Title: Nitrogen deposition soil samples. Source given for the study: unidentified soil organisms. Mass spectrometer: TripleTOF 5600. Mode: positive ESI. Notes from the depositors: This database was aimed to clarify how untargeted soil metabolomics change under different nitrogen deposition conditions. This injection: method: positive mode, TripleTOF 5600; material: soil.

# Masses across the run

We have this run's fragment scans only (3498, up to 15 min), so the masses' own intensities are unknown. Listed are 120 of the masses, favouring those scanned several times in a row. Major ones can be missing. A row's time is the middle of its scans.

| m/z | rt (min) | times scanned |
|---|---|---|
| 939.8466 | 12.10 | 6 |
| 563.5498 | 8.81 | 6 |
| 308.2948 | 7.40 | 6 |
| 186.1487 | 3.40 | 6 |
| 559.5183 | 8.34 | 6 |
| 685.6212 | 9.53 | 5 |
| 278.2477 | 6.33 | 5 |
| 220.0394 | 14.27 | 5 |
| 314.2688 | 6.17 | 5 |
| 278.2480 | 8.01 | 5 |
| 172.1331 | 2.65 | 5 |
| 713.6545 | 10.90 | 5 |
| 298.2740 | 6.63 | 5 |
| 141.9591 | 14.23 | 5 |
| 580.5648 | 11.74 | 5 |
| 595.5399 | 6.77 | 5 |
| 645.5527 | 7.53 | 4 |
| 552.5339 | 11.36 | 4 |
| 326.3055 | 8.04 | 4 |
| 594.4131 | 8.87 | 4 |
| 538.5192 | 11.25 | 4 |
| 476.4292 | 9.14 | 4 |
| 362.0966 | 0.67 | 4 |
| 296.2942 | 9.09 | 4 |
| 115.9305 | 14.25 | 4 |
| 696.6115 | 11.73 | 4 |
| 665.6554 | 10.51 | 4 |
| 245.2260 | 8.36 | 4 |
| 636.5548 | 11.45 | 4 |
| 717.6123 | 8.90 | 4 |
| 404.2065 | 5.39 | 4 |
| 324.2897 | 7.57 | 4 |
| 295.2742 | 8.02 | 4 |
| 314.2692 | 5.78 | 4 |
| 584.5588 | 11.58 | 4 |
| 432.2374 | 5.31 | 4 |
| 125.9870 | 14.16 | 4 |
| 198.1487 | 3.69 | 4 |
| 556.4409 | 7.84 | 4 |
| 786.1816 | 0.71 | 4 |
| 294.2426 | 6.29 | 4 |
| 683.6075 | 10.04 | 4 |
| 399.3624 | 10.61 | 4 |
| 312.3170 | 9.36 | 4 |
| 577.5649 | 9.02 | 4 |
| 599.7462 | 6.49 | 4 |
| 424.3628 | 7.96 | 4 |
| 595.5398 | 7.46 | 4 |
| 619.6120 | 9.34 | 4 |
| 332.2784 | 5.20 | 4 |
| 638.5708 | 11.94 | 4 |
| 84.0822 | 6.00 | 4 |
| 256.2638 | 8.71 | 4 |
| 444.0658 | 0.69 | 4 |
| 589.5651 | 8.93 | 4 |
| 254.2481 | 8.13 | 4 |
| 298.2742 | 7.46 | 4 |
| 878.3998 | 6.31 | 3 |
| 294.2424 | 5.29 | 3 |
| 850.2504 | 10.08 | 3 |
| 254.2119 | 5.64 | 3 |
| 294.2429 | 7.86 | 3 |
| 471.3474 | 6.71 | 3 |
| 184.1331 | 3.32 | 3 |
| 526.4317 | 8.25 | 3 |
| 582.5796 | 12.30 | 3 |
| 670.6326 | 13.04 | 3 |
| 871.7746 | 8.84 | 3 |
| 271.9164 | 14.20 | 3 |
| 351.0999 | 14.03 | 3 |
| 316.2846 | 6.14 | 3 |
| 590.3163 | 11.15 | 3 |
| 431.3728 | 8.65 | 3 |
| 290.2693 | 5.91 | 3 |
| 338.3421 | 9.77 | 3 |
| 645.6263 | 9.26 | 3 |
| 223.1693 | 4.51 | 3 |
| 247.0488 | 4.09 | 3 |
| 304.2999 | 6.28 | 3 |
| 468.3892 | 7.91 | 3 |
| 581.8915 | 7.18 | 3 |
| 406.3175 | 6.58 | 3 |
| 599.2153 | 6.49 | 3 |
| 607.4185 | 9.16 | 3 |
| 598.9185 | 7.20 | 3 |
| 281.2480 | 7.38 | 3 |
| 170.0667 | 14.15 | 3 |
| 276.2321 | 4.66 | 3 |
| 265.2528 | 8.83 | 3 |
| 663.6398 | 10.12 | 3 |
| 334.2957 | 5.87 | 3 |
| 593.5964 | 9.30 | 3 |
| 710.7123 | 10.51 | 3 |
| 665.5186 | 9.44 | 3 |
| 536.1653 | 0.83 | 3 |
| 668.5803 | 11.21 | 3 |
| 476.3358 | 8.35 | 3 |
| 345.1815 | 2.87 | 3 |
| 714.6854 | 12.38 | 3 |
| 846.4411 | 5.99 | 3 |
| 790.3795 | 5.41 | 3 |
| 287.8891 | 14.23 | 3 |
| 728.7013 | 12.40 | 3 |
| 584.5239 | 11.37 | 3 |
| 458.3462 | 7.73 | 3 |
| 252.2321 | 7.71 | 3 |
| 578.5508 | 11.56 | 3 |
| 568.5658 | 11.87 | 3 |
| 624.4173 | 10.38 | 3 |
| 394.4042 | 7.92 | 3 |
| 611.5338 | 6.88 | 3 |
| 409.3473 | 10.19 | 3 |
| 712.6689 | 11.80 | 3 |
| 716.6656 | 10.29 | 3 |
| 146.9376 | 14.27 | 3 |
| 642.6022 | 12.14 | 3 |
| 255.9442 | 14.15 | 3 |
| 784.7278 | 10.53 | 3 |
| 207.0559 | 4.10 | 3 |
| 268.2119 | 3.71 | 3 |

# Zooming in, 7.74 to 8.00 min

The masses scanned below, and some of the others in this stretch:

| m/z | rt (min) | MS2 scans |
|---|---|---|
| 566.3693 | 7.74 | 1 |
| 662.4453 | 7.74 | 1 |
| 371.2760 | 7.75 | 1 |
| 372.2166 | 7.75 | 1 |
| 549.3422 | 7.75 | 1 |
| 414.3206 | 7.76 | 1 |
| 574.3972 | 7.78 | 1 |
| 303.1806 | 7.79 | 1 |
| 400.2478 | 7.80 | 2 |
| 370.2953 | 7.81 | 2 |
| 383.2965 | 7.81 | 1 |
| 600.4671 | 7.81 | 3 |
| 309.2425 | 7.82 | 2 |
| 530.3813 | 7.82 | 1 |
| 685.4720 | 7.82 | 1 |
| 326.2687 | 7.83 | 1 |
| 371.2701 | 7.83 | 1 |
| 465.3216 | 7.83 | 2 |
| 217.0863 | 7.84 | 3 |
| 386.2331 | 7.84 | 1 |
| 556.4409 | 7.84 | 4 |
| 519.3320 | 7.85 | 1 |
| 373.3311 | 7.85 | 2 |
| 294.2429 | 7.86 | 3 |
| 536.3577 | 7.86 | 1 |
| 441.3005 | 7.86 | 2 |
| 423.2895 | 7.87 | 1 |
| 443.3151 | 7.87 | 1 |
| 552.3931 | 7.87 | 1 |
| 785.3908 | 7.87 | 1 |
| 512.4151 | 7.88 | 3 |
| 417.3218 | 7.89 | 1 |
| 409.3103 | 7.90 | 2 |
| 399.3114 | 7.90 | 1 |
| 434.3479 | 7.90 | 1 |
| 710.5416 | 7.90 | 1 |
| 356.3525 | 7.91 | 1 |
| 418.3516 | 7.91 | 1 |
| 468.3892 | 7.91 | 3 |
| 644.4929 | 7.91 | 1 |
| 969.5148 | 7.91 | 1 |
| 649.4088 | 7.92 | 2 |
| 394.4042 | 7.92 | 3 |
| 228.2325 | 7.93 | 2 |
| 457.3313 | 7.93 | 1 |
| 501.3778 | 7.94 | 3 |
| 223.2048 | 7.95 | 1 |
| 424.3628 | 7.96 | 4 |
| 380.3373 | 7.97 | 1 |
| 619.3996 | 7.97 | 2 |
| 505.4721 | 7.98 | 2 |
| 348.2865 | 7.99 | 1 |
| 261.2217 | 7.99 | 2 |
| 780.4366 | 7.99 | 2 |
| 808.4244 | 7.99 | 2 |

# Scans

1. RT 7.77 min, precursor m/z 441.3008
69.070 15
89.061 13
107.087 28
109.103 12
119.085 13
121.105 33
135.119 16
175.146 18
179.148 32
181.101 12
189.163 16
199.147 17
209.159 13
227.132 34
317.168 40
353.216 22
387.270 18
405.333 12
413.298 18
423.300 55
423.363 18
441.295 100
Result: Tentative composition C28H41O4+. This scan alone may not settle the call.

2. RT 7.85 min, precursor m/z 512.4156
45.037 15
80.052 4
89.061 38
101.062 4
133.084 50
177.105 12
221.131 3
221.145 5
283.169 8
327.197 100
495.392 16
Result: The ion is C26H58NO8+. This scan alone may not settle the call. Some main peaks are unassigned, so the spectrum may be mixed.

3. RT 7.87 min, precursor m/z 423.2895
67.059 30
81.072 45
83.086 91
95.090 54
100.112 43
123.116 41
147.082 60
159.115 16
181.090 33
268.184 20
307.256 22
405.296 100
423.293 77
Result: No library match. No confident formula. Fragments with one fitting formula: 100.112 C6H14N+, 83.086 C6H11+.

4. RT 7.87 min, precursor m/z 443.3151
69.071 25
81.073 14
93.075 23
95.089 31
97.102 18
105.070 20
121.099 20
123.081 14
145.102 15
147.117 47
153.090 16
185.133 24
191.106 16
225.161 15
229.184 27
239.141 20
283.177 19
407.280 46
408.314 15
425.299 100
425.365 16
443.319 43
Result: Tentative composition C28H43O4+. This scan alone may not settle the call.

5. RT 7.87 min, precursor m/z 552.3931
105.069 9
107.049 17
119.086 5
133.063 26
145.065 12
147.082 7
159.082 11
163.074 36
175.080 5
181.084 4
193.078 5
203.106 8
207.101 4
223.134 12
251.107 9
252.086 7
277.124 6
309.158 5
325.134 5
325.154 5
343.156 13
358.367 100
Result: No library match. Formula candidates: C28H58NO7S+ 0.08. Fragments with one fitting formula: 119.086 C9H11+.

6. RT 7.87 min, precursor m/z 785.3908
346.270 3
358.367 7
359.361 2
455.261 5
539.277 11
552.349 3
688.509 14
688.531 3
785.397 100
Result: The ion is C37H62NaO16+. This ion alone may not settle the call.

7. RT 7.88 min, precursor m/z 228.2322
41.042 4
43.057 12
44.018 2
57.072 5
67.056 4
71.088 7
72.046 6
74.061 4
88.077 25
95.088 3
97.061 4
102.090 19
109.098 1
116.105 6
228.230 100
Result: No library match. No confident formula. Fragments with one fitting formula: 88.077 C4H10NO+, 74.061 C3H8NO+.

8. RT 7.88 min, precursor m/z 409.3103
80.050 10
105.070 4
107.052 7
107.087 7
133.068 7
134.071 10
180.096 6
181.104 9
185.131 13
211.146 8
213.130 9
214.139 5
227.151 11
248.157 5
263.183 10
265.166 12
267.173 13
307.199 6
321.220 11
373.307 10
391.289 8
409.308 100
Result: The ion is C28H41O2+. This scan alone may not settle the call.

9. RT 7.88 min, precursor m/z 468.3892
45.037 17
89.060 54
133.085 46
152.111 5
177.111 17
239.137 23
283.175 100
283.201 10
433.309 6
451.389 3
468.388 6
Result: Tentative composition C24H54NO7+. Class: Organooxygen compounds.
Assigned peaks: 283.175 C12H27O7+ | 468.388 C24H54NO7+ (precursor)

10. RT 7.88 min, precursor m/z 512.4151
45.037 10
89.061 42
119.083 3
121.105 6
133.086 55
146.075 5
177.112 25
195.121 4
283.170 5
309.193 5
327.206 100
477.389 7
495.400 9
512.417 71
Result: Likely formula C26H54O8 ([M+NH4]+, ion C26H58NO8+). Class: Organooxygen compounds. This scan alone may not settle the call.
Assigned peaks: 89.061 C4H9O2+ | 133.086 C6H13O3+ | 177.112 C8H17O4+ | 512.417 C26H58NO8+ (precursor)
Candidates for C26H54O8 [M+NH4]+, with the chance of each: Dodecylheptaglycol, CCCCCCCCCCCCOCCOCCOCCOCCOCCOCCOCCO 0.35 | other 0.65

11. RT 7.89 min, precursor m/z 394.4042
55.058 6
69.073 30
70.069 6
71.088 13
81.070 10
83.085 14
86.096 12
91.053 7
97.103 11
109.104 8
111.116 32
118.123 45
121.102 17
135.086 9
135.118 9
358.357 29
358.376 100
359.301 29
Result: The ion is C26H52NO+. This scan alone may not settle the call.

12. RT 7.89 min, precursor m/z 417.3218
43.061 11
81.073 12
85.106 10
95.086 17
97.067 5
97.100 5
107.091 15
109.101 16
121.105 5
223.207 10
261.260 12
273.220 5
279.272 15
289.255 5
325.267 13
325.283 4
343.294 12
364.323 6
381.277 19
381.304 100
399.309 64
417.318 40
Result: The ion is C23H45O6+. This ion alone may not settle the call.

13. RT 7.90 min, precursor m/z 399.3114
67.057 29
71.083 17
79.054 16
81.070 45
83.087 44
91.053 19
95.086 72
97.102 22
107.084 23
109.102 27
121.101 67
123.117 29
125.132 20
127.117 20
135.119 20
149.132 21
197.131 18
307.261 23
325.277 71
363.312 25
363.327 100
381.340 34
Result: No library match. No confident formula. Fragments with one fitting formula: 149.132 C11H17+, 125.132 C9H17+, 109.102 C8H13+, 97.102 C7H13+, 95.086 C7H11+, 81.070 C6H9+, 79.054 C6H7+.

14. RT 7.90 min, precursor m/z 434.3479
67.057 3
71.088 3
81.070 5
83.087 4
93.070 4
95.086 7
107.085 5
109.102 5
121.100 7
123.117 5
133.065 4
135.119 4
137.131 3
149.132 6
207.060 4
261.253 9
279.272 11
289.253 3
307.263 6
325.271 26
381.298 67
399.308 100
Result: Likely the lipid MG 20:1;O2 (C23H44O6, [M+NH4]+).
Assigned peaks: 81.070 C6H9+ | 93.070 C7H9+ | 95.086 C7H11+ | 107.085 C8H11+ | 109.102 C8H13+ | 121.100 C9H13+ | 123.117 C9H15+ | 149.132 C11H17+ | 307.263 C20H35O2+ | 325.271 C20H37O3+ | 381.298 C23H41O4+ loss of 2 H2O + NH3 | 399.308 C23H43O5+ loss of H2O + NH3

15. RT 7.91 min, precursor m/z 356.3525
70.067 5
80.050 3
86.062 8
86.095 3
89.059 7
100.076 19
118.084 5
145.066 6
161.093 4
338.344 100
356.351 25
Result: Likely formula C22H45NO2 ([M+H]+, ion C22H46NO2+).
Assigned peaks: 100.076 C5H10NO+ | 338.344 C22H44NO+ loss of H2O | 356.351 C22H46NO2+ (precursor)

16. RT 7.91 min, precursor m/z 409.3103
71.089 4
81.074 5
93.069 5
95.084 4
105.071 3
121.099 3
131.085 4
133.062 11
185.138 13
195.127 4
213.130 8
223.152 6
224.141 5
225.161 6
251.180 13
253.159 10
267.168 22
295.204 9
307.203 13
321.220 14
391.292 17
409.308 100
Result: The ion is C28H41O2+. This scan alone may not settle the call.

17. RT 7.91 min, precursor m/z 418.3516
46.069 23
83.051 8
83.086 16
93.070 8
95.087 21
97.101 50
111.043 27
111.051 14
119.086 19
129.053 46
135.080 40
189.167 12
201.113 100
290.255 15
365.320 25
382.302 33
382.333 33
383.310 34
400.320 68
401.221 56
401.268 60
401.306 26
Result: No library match. No confident formula. Losses from the precursor: 2 H2O to 382.333. Fragments with one fitting formula: 119.086 C9H11+, 97.101 C7H13+, 95.087 C7H11+, 83.086 C6H11+.

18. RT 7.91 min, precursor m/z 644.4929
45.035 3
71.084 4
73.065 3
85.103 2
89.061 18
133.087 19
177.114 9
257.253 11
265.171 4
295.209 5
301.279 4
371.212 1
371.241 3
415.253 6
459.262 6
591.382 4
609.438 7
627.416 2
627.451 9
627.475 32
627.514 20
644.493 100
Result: Tentative composition C32H70NO11+.

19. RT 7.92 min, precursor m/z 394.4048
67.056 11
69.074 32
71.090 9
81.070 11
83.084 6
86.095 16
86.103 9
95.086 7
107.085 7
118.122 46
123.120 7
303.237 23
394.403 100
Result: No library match. No confident formula. Fragments with one fitting formula: 118.122 C6H16NO+, 95.086 C7H11+, 86.095 C5H12N+, 83.084 C6H11+, 81.070 C6H9+. Commonly read as 86.095 (leucine or isoleucine immonium), though other structures fit.

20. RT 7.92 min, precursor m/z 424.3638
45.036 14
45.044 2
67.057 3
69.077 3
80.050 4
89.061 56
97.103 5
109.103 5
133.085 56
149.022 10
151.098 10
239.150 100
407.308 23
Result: Likely Laureth-5, CCCCCCCCCCCCOCCOCCOCCOCCOCCO or a close isomer (C22H46O6, [M+NH4]+). Class: Organooxygen compounds.
Assigned peaks: 239.150 C10H23O6+
Candidates for C22H46O6 [M+NH4]+, with the chance of each: Laureth-5, CCCCCCCCCCCCOCCOCCOCCOCCOCCO 0.46 | CCCCCCCCCCC(C)OCCOCCOCCOCCOCCO 0.17 | CCCCCCCCCC(CC)OCCOCCOCCOCCOCCO 0.09 | CCCCCCCC(CCCC)OCCOCCOCCOCCOCCO 0.04 | other 0.24

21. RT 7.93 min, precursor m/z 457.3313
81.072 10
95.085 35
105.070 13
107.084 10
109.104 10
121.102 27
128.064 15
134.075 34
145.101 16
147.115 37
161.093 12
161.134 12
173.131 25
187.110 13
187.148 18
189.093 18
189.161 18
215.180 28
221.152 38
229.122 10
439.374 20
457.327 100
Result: Tentative composition C29H45O4+.
Assigned peaks: 95.085 C7H11+ | 105.070 C8H9+ | 107.084 C8H11+ | 121.102 C9H13+ | 145.101 C11H13+ | 147.115 C11H15+ | 173.131 C13H17+ | 187.110 C13H15O+ | 187.148 C14H19+ | 215.180 C16H23+ | 221.152 C14H21O2+ | 229.122 C15H17O2+ | 457.327 C29H45O4+ (precursor)
Candidates, with the chance of each: CC(C)=CCCC1=C2C(CC3(C)C2CC(O)C2C4(C)CCC(O)C(C)C4CCC23C)OC1=O as [M+H]+ 0.19 | 16-Desacetylfusidic acid, CC(C)=CCCC(C(=O)O)=C1C(O)CC2(C)C1CC(O)C1C3(C)CCC(O)C(C)C3CCC12C as [M+H-H2O]+ 0.05 | other 0.76

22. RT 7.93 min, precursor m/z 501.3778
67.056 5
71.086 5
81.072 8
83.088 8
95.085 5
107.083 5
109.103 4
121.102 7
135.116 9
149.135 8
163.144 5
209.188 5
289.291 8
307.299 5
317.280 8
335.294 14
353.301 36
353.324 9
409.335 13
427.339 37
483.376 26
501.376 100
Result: Tentative composition C28H53O7+. This scan alone may not settle the call.

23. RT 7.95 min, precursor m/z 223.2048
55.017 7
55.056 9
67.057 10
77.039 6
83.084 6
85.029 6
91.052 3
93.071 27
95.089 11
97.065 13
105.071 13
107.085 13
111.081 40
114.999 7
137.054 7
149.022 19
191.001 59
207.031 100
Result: Likely siloxane background ion.

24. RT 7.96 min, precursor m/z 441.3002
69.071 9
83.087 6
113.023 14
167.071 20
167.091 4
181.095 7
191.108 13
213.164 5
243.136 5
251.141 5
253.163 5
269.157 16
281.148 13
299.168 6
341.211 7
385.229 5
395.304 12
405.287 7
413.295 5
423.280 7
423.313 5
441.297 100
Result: Tentative composition C28H41O4+.

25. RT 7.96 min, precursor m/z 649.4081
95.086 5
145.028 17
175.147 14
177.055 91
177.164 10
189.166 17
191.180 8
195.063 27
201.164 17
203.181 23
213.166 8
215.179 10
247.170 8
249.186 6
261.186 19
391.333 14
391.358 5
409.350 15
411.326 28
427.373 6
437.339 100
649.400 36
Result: [M+H]+ of C40H56O7; a weak lead is Eucalyptolic acid, COc1cc(C=CC(=O)OC2C(O)CC3(C)C(CCC4(C)C3CC=C3C5CC(C)(C)CCC5(C(=O)O)CCC34C)C2(C)C)ccc1O or something close to it. Class: Prenol lipids.
Assigned peaks: 95.086 C7H11+ | 145.028 C9H5O2+ | 175.147 C13H19+ | 177.055 C10H9O3+ | 177.164 C13H21+ | 191.180 C14H23+ | 195.063 C10H11O4+ | 201.164 C15H21+ | 203.181 C15H23+ | 215.179 C16H23+ | 247.170 C16H23O2+ | 249.186 C16H25O2+ | 261.186 C17H25O2+ | 391.333 C29H43+ | 391.358 C26H47O2+ | 409.350 C29H45O+ | 411.326 C28H43O2+ | 437.339 C30H45O2+

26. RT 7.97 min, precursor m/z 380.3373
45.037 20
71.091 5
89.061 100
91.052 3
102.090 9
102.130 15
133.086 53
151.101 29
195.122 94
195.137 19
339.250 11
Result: [M+NH4]+ of C20H42O5; a weak lead is 3,6,9,12-Tetraoxatetracosan-1-ol, CCCCCCCCCCCCOCCOCCOCCOCCO or something close to it. Class: Organooxygen compounds.
Assigned peaks: 195.122 C8H19O5+ | 195.137 C12H19O2+

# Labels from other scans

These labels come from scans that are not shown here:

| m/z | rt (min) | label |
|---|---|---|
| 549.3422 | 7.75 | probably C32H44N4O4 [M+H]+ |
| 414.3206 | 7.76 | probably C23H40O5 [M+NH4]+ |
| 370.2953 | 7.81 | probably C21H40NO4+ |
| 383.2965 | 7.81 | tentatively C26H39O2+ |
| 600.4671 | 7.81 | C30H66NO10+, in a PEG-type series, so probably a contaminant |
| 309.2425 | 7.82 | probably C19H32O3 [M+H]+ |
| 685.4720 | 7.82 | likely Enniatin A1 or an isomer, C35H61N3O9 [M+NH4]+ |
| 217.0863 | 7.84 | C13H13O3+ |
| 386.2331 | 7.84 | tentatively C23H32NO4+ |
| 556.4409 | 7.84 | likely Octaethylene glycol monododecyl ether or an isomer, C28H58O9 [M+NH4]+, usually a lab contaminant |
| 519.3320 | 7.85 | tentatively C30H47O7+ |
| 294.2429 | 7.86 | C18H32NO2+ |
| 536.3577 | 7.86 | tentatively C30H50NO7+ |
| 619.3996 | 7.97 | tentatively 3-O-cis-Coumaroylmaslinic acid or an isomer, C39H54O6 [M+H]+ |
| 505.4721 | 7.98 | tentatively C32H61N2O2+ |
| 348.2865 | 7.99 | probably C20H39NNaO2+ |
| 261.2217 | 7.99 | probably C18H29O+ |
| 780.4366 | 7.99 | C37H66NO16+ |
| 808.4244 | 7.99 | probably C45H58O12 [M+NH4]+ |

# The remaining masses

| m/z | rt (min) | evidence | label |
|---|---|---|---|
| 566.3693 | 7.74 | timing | probably [M+NH4]+ of the molecule that gives 549.3422 (C32H44N4O4) |
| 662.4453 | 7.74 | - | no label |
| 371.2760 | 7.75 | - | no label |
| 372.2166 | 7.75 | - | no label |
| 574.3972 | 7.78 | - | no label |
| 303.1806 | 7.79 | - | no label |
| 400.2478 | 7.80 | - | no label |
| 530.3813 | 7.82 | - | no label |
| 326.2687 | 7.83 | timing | probably [M+NH4]+ of the molecule that gives 309.2425 (C19H32O3) |
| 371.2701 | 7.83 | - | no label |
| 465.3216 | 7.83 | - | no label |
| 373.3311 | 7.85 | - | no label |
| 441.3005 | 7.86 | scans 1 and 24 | tentatively C28H41O4+ |
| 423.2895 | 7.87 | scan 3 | no label |
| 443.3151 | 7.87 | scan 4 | tentatively C28H43O4+ |
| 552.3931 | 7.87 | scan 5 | no label |
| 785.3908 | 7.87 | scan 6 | probably C37H62NaO16+ |
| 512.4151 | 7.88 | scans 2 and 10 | probably C26H54O8 [M+NH4]+, in a PEG-type series, so probably a contaminant |
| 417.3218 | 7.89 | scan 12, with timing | probably [M+H]+ of the molecule that gives 434.3479 (likely MG 20:1;O2) |
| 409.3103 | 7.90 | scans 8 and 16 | probably C28H41O2+ |
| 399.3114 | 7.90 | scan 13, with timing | probably [M+H-H2O]+ of the molecule that gives 434.3479 (likely MG 20:1;O2) |
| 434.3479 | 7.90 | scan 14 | likely MG 20:1;O2, C23H44O6 [M+NH4]+ |
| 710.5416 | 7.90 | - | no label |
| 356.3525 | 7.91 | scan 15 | probably C22H45NO2 [M+H]+ |
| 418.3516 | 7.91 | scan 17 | no label |
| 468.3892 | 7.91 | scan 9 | tentatively C24H54NO7+, in a PEG-type series, so probably a contaminant |
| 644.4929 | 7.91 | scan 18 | tentatively C32H70NO11+ |
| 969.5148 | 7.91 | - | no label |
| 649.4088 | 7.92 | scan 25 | tentatively Eucalyptolic acid or an isomer, C40H56O7 [M+H]+ |
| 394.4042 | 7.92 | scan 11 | probably C26H52NO+ |
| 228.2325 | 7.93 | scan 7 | no label |
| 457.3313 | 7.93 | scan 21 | tentatively C29H45O4+ |
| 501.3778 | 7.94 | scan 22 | tentatively C28H53O7+ |
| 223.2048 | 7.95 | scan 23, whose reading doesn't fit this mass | no label |
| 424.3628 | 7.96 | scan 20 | likely Laureth-5 or an isomer, C22H46O6 [M+NH4]+, usually a lab contaminant |
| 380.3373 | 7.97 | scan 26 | tentatively 3,6,9,12-Tetraoxatetracosan-1-ol or an isomer, C20H42O5 [M+NH4]+, usually a lab contaminant |

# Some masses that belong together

- At 7.75 min, 2 masses probably come from one molecule, C32H44N4O4: 549.3422 [M+H]+ and 566.3693 [M+NH4]+.
- At 7.82 min, 2 masses probably come from one molecule, C19H32O3: 309.2425 [M+H]+ and 326.2687 [M+NH4]+.
- At 7.90 min, 3 masses probably come from one molecule, likely MG 20:1;O2 (C23H44O6): 434.3479 [M+NH4]+, 417.3218 [M+H]+ and 399.3114 [M+H-H2O]+.